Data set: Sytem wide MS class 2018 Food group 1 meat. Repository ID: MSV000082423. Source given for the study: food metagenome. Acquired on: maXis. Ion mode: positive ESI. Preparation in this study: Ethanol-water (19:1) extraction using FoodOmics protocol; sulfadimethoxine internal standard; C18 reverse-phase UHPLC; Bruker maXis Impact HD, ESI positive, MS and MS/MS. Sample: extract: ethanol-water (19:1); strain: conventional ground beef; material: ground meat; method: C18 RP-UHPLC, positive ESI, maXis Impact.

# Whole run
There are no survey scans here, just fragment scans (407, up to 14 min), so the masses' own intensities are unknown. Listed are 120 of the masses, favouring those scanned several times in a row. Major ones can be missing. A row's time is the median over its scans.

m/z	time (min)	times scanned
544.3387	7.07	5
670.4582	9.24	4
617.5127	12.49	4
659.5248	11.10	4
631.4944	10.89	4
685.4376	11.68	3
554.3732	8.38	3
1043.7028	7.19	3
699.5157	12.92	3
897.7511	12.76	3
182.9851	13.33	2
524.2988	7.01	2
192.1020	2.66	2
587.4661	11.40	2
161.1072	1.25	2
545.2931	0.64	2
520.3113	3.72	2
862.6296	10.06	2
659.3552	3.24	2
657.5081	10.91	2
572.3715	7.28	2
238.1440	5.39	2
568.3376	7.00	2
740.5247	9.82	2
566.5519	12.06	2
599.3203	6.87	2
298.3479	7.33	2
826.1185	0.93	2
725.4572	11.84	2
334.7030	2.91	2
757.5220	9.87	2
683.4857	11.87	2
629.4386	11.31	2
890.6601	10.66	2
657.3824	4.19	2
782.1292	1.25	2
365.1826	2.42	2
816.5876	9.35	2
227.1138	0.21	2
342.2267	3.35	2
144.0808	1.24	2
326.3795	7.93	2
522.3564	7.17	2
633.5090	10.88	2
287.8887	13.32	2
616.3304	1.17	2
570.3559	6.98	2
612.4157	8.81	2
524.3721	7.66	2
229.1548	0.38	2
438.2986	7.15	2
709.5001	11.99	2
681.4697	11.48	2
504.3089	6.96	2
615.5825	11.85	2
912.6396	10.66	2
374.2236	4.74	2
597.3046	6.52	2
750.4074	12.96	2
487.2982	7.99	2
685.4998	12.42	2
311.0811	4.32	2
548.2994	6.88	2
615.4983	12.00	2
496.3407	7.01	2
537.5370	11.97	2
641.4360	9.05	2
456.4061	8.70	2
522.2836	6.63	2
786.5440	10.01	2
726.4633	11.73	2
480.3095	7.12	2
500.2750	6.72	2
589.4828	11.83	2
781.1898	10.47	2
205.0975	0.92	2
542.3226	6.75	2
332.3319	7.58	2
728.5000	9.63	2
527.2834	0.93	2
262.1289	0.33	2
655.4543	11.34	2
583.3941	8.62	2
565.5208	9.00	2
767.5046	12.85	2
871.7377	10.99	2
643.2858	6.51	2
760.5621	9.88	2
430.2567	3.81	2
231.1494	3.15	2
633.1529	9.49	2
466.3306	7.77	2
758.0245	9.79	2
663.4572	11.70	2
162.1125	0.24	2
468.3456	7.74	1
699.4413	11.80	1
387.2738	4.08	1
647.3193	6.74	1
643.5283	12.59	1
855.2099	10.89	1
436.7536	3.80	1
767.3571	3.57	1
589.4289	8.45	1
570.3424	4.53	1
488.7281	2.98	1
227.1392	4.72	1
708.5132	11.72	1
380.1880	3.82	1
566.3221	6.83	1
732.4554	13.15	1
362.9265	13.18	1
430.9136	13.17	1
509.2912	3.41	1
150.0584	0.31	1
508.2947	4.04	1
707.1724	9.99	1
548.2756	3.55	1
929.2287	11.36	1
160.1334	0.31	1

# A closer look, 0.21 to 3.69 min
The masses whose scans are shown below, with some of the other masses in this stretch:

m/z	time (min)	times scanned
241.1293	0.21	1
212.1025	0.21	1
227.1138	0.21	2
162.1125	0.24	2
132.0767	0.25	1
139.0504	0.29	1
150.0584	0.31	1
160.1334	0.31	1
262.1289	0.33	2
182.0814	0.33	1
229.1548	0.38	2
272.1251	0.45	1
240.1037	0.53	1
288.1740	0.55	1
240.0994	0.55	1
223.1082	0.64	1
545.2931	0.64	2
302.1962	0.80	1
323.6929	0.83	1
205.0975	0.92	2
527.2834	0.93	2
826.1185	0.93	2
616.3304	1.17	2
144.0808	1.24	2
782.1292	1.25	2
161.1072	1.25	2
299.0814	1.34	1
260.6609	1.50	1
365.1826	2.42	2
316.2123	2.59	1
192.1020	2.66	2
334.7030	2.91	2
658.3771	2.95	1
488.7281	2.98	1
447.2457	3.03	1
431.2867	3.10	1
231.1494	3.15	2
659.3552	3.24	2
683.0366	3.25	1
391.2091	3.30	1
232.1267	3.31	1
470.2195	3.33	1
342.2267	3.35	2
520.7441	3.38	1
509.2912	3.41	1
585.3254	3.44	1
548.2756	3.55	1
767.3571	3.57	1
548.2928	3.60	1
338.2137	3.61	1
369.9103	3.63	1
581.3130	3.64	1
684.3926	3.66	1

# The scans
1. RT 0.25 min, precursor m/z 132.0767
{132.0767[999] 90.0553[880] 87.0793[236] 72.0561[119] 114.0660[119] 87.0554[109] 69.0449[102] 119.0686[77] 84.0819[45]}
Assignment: Ion formula C4H10N3O2+; adduct and structure open. (p = 1.00). Class: Carboxylic acids and derivatives.
Peak formulas, by exact mass:
  69.0449 C3H5N2+ loss of CH5NO2
  87.0554 C3H7N2O+ loss of CH3NO
  90.0553 C3H8NO2+ loss of CH2N2
  114.0660 C4H8N3O+ loss of H2O
  132.0767 C4H10N3O2+ (precursor)

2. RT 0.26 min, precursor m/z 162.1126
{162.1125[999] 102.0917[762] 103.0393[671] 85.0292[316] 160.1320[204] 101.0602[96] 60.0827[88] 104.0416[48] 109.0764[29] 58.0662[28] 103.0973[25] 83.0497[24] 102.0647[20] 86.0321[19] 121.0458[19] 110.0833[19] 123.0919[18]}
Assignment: Ion formula C7H16NO3+; adduct and structure open. (p = 1.00).
Peak formulas, by exact mass:
  85.0292 C4H5O2+
  101.0602 C5H9O2+ loss of C2H7NO
  102.0917 C5H12NO+ loss of C2H4O2
  103.0393 C4H7O3+ loss of C3H9N
  162.1125 C7H16NO3+ (precursor)

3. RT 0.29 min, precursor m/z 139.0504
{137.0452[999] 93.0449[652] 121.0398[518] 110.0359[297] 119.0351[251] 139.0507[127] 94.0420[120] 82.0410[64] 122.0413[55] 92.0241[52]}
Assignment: [M+H]+ of C6H6N2O2, probably Urocanic acid, O=C(O)C=Cc1cnc[nH]1.

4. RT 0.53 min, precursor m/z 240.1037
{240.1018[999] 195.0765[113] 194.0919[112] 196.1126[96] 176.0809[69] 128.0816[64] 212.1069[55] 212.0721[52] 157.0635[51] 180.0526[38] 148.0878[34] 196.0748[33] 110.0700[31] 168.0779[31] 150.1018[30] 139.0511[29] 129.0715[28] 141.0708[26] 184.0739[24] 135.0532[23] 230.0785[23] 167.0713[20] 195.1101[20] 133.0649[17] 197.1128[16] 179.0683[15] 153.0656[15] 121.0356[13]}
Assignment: Neutral losses: C2H4 to 212.0721, CO2 to 196.1126. Small ions: 141.0708 C11H9+. Formula: undetermined. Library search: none.

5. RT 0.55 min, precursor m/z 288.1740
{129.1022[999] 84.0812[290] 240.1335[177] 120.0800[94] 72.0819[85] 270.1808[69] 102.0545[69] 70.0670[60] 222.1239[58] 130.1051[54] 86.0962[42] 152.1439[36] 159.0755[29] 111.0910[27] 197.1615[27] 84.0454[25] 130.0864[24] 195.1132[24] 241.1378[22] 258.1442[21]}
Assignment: Small ions: 102.0545 C4H8NO2+, 84.0812 C5H10N+. Possible markers: 84.0812 (lysine or pipecolate immonium). Ranked ion formulas (unconfirmed): C13H26N3O2S+, score 0.14. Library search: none.

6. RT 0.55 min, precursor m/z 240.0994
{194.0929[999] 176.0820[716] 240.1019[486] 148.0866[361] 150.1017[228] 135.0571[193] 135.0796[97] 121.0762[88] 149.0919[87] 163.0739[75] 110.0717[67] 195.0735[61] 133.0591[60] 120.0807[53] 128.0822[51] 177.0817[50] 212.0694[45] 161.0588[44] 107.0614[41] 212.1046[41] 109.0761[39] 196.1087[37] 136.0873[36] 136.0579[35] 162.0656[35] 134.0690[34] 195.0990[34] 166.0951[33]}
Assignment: Likely formula C10H13N3O4 ([M+H]+, ion C10H14N3O4+). (p = 0.94). Class: Carboxylic acids and derivatives.
Peak formulas, by exact mass:
  107.0614 C6H7N2+ loss of C4H7NO4
  110.0717 C5H8N3+ loss of C5H6O4
  120.0807 C8H10N+ loss of C2H4N2O4
  121.0762 C7H9N2+ loss of C3H5NO4
  128.0822 C5H10N3O+ loss of C5H4O3
  148.0866 C8H10N3+ loss of C2H4O4
  150.1017 C8H12N3+ loss of C2H2O4
  176.0820 C9H10N3O+ loss of CH2O2 + H2O
  194.0929 C9H12N3O2+ loss of CH2O2

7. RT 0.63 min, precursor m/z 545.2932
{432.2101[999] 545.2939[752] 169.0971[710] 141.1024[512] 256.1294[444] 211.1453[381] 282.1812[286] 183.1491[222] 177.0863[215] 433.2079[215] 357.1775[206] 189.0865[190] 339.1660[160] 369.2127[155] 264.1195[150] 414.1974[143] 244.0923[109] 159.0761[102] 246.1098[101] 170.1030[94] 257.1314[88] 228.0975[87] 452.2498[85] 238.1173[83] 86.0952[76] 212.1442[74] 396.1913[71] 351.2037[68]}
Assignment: Likely formula C23H40N6O9 ([M+H]+, ion C23H41N6O9+). (p = 0.97). Class: Polypeptides.
Peak formulas, by exact mass:
  141.1024 C7H13N2O+
  159.0761 C6H11N2O3+
  169.0971 C8H13N2O2+
  177.0863 C6H13N2O4+
  183.1491 C10H19N2O+
  189.0865 C7H13N2O4+
  211.1453 C11H19N2O2+
  212.1442 C15H18N+
  228.0975 C9H14N3O4+
  244.0923 C9H14N3O5+
  256.1294 C11H18N3O4+
  264.1195 C9H18N3O6+
  282.1812 C14H24N3O3+
  351.2037 C17H27N4O4+ loss of C6H14N2O5
  357.1775 C15H25N4O6+ loss of C8H16N2O3
  396.1913 C22H26N3O4+
  414.1974 C17H28N5O7+ loss of C6H13NO2
  432.2101 C17H30N5O8+ loss of C6H11NO
  433.2079 C21H29N4O6+
  452.2498 C21H34N5O6+ loss of C2H7NO3
  545.2939 C23H41N6O9+ (precursor)

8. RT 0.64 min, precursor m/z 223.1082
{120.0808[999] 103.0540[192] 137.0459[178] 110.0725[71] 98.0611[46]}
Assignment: Likely formula C11H14N2O3 ([M+H]+, ion C11H15N2O3+). (p = 0.92). Class: Carboxylic acids and derivatives.
Peak formulas, by exact mass:
  98.0611 C5H8NO+ loss of C6H7NO2
  103.0540 C8H7+ loss of C3H8N2O3
  120.0808 C8H10N+ loss of C3H5NO3
Structure candidates for C11H14N2O3 [M+H]+, most likely first:
  Glycyl-phenylalanine, NCC(=O)NC(Cc1ccccc1)C(=O)O (0.44)
  not listed (0.56)

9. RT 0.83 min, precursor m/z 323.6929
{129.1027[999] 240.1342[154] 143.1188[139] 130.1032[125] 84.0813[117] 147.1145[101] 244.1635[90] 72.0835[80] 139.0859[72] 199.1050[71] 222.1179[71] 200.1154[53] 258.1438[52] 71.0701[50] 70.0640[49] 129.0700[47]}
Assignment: Small ions: 84.0813 C5H10N+. Formula: undetermined. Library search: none.

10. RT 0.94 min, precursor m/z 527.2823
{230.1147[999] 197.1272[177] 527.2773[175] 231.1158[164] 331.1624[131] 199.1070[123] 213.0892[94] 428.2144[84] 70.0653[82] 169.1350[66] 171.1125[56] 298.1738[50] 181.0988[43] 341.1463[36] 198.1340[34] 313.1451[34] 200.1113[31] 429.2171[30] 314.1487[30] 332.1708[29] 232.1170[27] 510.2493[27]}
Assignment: Likely formula C23H38N6O8 ([M+H]+, ion C23H39N6O8+). (p = 0.98). Class: Peptidomimetics.
Peak formulas, by exact mass:
  70.0653 C4H8N+
  171.1125 C8H15N2O2+
  197.1272 C8H15N5O+•
  199.1070 C9H15N2O3+
  213.0892 C10H9N6+
  230.1147 C9H16N3O4+
  331.1624 C13H23N4O6+ loss of C10H16N2O2
  428.2144 C18H30N5O7+ loss of C5H9NO
  527.2773 C23H39N6O8+ (precursor)
Structure candidates for C23H38N6O8 [M+H]+, most likely first:
  CC(C)C(N)C(=O)N1CCCC1C(=O)NC(C(=O)N1CCCC1C(=O)NC(CC(N)=O)C(=O)O)C(C)O (in silico) (0.20)
  not listed (0.80)

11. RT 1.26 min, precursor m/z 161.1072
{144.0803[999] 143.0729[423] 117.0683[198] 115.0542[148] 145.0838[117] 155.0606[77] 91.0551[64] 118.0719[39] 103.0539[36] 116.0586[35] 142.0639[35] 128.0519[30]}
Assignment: Ion formula C10H13N2+; adduct and structure open. (p = 1.00). Class: Indoles and derivatives.
Peak formulas, by exact mass:
  91.0551 C7H7+ loss of C3H6N2
  115.0542 C9H7+ loss of CH6N2
  143.0729 C10H9N+•
  144.0803 C10H10N+ loss of NH3

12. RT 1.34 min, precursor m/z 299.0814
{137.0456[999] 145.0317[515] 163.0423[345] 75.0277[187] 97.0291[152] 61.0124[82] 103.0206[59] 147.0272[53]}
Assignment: Putatively 5'-Methylthioinosine (C11H14N4O4S, [M+H]+): C(SC)C1OC(n2cnc3c(=O)[nH]cnc32)C(O)C1O. (Nucleosides, nucleotides, and analogues > 5-deoxyribonucleosides).
Peak formulas, by exact mass:
  97.0291 C5H5O2+
  103.0206 C4H7OS+ loss of C7H8N4O3
  137.0456 C5H5N4O+ (*n1cnc2c(=O)[nH]cnc21)
  145.0317 C6H9O2S+ loss of C5H6N4O2
  163.0423 C6H11O3S+ (*C1OC(CSC)C(O)C1O)

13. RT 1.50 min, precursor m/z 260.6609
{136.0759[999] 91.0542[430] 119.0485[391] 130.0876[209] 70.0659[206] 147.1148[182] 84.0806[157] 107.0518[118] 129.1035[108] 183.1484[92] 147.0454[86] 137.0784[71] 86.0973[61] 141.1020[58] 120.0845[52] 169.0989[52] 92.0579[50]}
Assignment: Formula: undetermined. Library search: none.

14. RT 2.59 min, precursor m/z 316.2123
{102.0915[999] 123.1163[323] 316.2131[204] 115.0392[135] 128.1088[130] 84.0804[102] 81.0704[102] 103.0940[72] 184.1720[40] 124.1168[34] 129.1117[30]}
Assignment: Likely formula C16H29NO5 ([M+H]+, ion C16H30NO5+). (p = 0.91). Class: Fatty Acyls.
Peak formulas, by exact mass:
  81.0704 C6H9+
  84.0804 C5H10N+
  102.0915 C5H12NO+
  115.0392 C5H7O3+
  123.1163 C9H15+ loss of C7H15NO5
  316.2131 C16H30NO5+ (precursor)
Structure candidates for C16H29NO5 [M+H]+, most likely first:
  COC(=O)CCC(=O)OCCN1C(C)(C)CC(O)CC1(C)C (0.11)
  CC1(C)CC(OC(=O)CCCC(=O)O)CC(C)(C)N1CCO (in silico) (0.03)
  COC(=O)CCC(=O)OC1CC(C)(C)N(CCO)C(C)(C)C1 (in silico) (0.03)
  not listed (0.83)

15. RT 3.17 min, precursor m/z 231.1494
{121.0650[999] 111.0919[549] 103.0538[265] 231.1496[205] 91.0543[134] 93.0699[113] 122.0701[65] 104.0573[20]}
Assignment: Ion formula C14H19N2O+; adduct and structure open. (p = 0.99).
Peak formulas, by exact mass:
  91.0543 C7H7+ loss of C7H12N2O
  93.0699 C7H9+ loss of C7H10N2O
  103.0538 C8H7+ loss of C6H12N2O
  111.0919 C6H11N2+ loss of C8H8O
  121.0650 C8H9O+ loss of C6H10N2
  231.1496 C14H19N2O+ (precursor)

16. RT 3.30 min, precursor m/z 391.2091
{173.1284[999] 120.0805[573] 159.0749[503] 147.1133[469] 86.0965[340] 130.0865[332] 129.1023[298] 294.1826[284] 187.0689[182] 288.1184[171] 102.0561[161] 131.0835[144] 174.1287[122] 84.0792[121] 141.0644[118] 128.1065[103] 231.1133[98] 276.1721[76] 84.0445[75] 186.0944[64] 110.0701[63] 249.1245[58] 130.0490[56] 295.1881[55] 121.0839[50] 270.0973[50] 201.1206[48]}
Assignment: Small ions: 174.1287 C12H16N+, 147.1133 C6H15N2O2+, 130.0865 C6H12NO2+, 129.1023 C6H13N2O+, 120.0805 C8H10N+, 86.0965 C5H12N+, 84.0445 C4H6NO+. Possible markers: 120.0805 (phenylalanine immonium), 86.0965 (leucine or isoleucine immonium). Formula: undetermined. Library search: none.

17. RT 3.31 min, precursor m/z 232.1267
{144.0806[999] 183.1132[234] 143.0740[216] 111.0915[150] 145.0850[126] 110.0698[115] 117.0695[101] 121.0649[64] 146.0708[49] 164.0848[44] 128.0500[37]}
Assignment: Formula: undetermined. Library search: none.

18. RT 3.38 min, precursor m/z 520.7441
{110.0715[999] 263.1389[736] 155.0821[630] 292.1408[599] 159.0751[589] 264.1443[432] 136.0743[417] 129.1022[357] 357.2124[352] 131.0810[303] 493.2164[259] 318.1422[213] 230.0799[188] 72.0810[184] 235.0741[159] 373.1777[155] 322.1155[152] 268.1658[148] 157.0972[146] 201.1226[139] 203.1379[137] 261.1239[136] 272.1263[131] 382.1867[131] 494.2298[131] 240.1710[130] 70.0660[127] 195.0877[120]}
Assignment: Small ions: 131.0810 C5H11N2O2+, 110.0715 C5H8N3+, 72.0810 C4H10N+, 70.0660 C4H8N+. Possible markers: 110.0715 (histidine immonium). Formula: undetermined. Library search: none.

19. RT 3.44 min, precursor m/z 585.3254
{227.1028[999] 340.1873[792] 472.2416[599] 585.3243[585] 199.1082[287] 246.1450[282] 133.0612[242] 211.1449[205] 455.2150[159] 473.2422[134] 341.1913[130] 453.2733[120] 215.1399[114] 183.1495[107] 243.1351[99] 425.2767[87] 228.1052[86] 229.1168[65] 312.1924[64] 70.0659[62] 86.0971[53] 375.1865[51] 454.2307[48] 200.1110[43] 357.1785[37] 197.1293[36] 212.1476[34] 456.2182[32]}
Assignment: Likely formula C26H44N6O9 ([M+H]+, ion C26H45N6O9+). (p = 1.00).
Peak formulas, by exact mass:
  70.0659 C4H8N+
  86.0971 C5H12N+
  133.0612 C4H9N2O3+
  183.1495 C10H19N2O+
  199.1082 C9H15N2O3+
  211.1449 C11H19N2O2+
  215.1399 C10H19N2O3+
  227.1028 C10H15N2O4+
  246.1450 C10H20N3O4+
  312.1924 C15H26N3O4+
  340.1873 C16H26N3O5+
  375.1865 C15H27N4O7+
  454.2307 C20H32N5O7+ loss of C6H13NO2
  455.2150 C20H31N4O8+ loss of C6H14N2O
  472.2416 C20H34N5O8+ loss of C6H11NO
  585.3243 C26H45N6O9+ (precursor)
Structure candidates for C26H44N6O9 [M+H]+, most likely first:
  CCC(C)C(N)C(=O)N1CCCC1C(=O)NC(CCC(=O)O)C(=O)NC(C(=O)NC(CC(N)=O)C(=O)O)C(C)CC (in silico) (0.11)
  CCC(C)C(N)C(=O)N1CCCC1C(=O)NC(CCC(=O)O)C(=O)NC(CC(C)C)C(=O)NC(CC(N)=O)C(=O)O (in silico) (0.04)
  not listed (0.85)

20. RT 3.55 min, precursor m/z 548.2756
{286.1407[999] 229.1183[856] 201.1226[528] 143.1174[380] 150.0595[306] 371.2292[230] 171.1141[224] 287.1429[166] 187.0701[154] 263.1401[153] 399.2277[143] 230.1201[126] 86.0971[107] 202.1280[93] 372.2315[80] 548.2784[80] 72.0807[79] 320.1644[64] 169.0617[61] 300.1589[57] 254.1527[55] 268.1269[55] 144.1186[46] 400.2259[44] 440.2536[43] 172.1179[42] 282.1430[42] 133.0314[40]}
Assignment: Likely formula C23H41N5O8S ([M+H]+, ion C23H42N5O8S+). (p = 0.99).
Peak formulas, by exact mass:
  72.0807 C4H10N+
  86.0971 C5H12N+
  143.1174 C7H15N2O+
  169.0617 C7H9N2O3+
  187.0701 C5H9N5O3+•
  229.1183 C10H17N2O4+
  263.1401 C14H19N2O3+
  286.1407 C12H20N3O5+
  371.2292 C17H31N4O5+ loss of C6H11NO3S
  399.2277 C15H35N4O6S+ loss of C8H7NO2
  400.2259 C19H34N3O4S+ loss of C4H8N2O4
  440.2536 C17H38N5O6S+ loss of C6H4O2
  548.2784 C23H42N5O8S+ (precursor)

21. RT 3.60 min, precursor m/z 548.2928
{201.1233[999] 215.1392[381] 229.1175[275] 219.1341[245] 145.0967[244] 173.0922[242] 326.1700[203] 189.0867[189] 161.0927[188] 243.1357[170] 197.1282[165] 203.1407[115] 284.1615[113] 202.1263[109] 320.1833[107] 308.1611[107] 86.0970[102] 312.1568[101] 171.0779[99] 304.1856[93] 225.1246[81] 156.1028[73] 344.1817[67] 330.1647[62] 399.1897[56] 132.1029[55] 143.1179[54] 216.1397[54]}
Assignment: Likely formula C23H41N5O10 ([M+H]+, ion C23H42N5O10+). (p = 0.94).
Peak formulas, by exact mass:
  86.0970 C5H12N+
  132.1029 C6H14NO2+
  143.1179 C7H15N2O+
  145.0967 C6H13N2O2+
  156.1028 C8H14NO2+
  161.0927 C6H13N2O3+
  173.0922 C7H13N2O3+
  189.0867 C7H13N2O4+
  197.1282 C10H17N2O2+
  201.1233 C9H17N2O3+
  215.1392 C10H19N2O3+
  219.1341 C9H19N2O4+
  225.1246 C11H17N2O3+
  284.1615 C13H22N3O4+
  304.1856 C13H26N3O5+
  308.1611 C15H22N3O4+
  312.1568 C14H22N3O5+
  326.1700 C15H24N3O5+
  330.1647 C14H24N3O6+
  344.1817 C15H26N3O6+

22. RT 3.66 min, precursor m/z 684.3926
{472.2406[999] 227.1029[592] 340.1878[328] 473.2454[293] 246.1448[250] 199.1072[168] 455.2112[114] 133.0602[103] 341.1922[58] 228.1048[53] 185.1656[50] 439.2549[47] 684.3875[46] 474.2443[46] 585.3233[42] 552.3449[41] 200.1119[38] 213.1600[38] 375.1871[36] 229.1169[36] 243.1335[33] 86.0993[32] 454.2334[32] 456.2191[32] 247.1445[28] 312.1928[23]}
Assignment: Likely formula C31H53N7O10 ([M+H]+, ion C31H54N7O10+). (p = 0.99). Class: Carboxylic acids and derivatives.
Peak formulas, by exact mass:
  133.0602 C4H9N2O3+
  185.1656 C10H21N2O+
  199.1072 C9H15N2O3+
  227.1029 C10H15N2O4+
  246.1448 C10H20N3O4+
  455.2112 C15H31N6O10+
  472.2406 C20H34N5O8+
  585.3233 C26H45N6O9+ loss of C5H9NO
  684.3875 C31H54N7O10+ (precursor)

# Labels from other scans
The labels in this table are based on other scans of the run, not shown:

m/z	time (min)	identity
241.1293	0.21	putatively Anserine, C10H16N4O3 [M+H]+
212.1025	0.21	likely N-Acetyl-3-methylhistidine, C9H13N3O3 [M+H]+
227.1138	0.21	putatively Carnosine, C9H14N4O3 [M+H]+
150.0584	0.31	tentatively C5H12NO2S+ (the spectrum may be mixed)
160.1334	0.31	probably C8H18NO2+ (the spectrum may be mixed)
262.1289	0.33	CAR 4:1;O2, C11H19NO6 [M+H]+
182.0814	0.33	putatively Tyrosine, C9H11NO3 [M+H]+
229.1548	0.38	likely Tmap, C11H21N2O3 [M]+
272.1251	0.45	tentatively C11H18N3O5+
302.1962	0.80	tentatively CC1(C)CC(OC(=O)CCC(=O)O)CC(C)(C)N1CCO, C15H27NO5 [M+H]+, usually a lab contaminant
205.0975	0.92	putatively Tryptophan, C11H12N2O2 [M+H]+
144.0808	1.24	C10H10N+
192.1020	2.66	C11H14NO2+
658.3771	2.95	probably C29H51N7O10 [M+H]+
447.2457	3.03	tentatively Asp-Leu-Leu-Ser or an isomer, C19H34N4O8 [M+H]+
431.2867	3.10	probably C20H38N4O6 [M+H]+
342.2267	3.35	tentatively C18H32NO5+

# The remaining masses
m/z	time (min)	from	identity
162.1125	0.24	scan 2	C7H16NO3+
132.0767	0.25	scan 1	C4H10N3O2+
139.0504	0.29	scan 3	likely Urocanic acid, C6H6N2O2 [M+H]+
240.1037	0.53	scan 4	unknown
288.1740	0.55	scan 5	unknown
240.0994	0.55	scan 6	probably C10H13N3O4 [M+H]+
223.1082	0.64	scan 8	probably C11H14N2O3 [M+H]+
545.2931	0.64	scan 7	probably C23H40N6O9 [M+H]+
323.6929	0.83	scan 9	unknown
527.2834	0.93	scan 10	probably C23H38N6O8 [M+H]+
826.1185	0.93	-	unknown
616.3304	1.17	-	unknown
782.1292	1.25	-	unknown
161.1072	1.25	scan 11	C10H13N2+
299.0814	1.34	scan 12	putatively 5'-Methylthioinosine, C11H14N4O4S [M+H]+
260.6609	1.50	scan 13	unknown
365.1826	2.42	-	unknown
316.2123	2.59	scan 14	probably C16H29NO5 [M+H]+
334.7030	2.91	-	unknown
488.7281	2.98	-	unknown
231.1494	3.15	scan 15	C14H19N2O+
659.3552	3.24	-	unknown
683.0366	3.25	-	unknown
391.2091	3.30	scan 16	unknown
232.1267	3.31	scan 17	unknown
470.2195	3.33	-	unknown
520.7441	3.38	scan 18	unknown
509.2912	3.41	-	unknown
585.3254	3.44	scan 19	probably C26H44N6O9 [M+H]+
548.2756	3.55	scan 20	probably C23H41N5O8S [M+H]+
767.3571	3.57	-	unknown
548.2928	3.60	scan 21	probably C23H41N5O10 [M+H]+
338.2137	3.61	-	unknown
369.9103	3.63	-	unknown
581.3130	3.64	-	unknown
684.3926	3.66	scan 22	probably C31H53N7O10 [M+H]+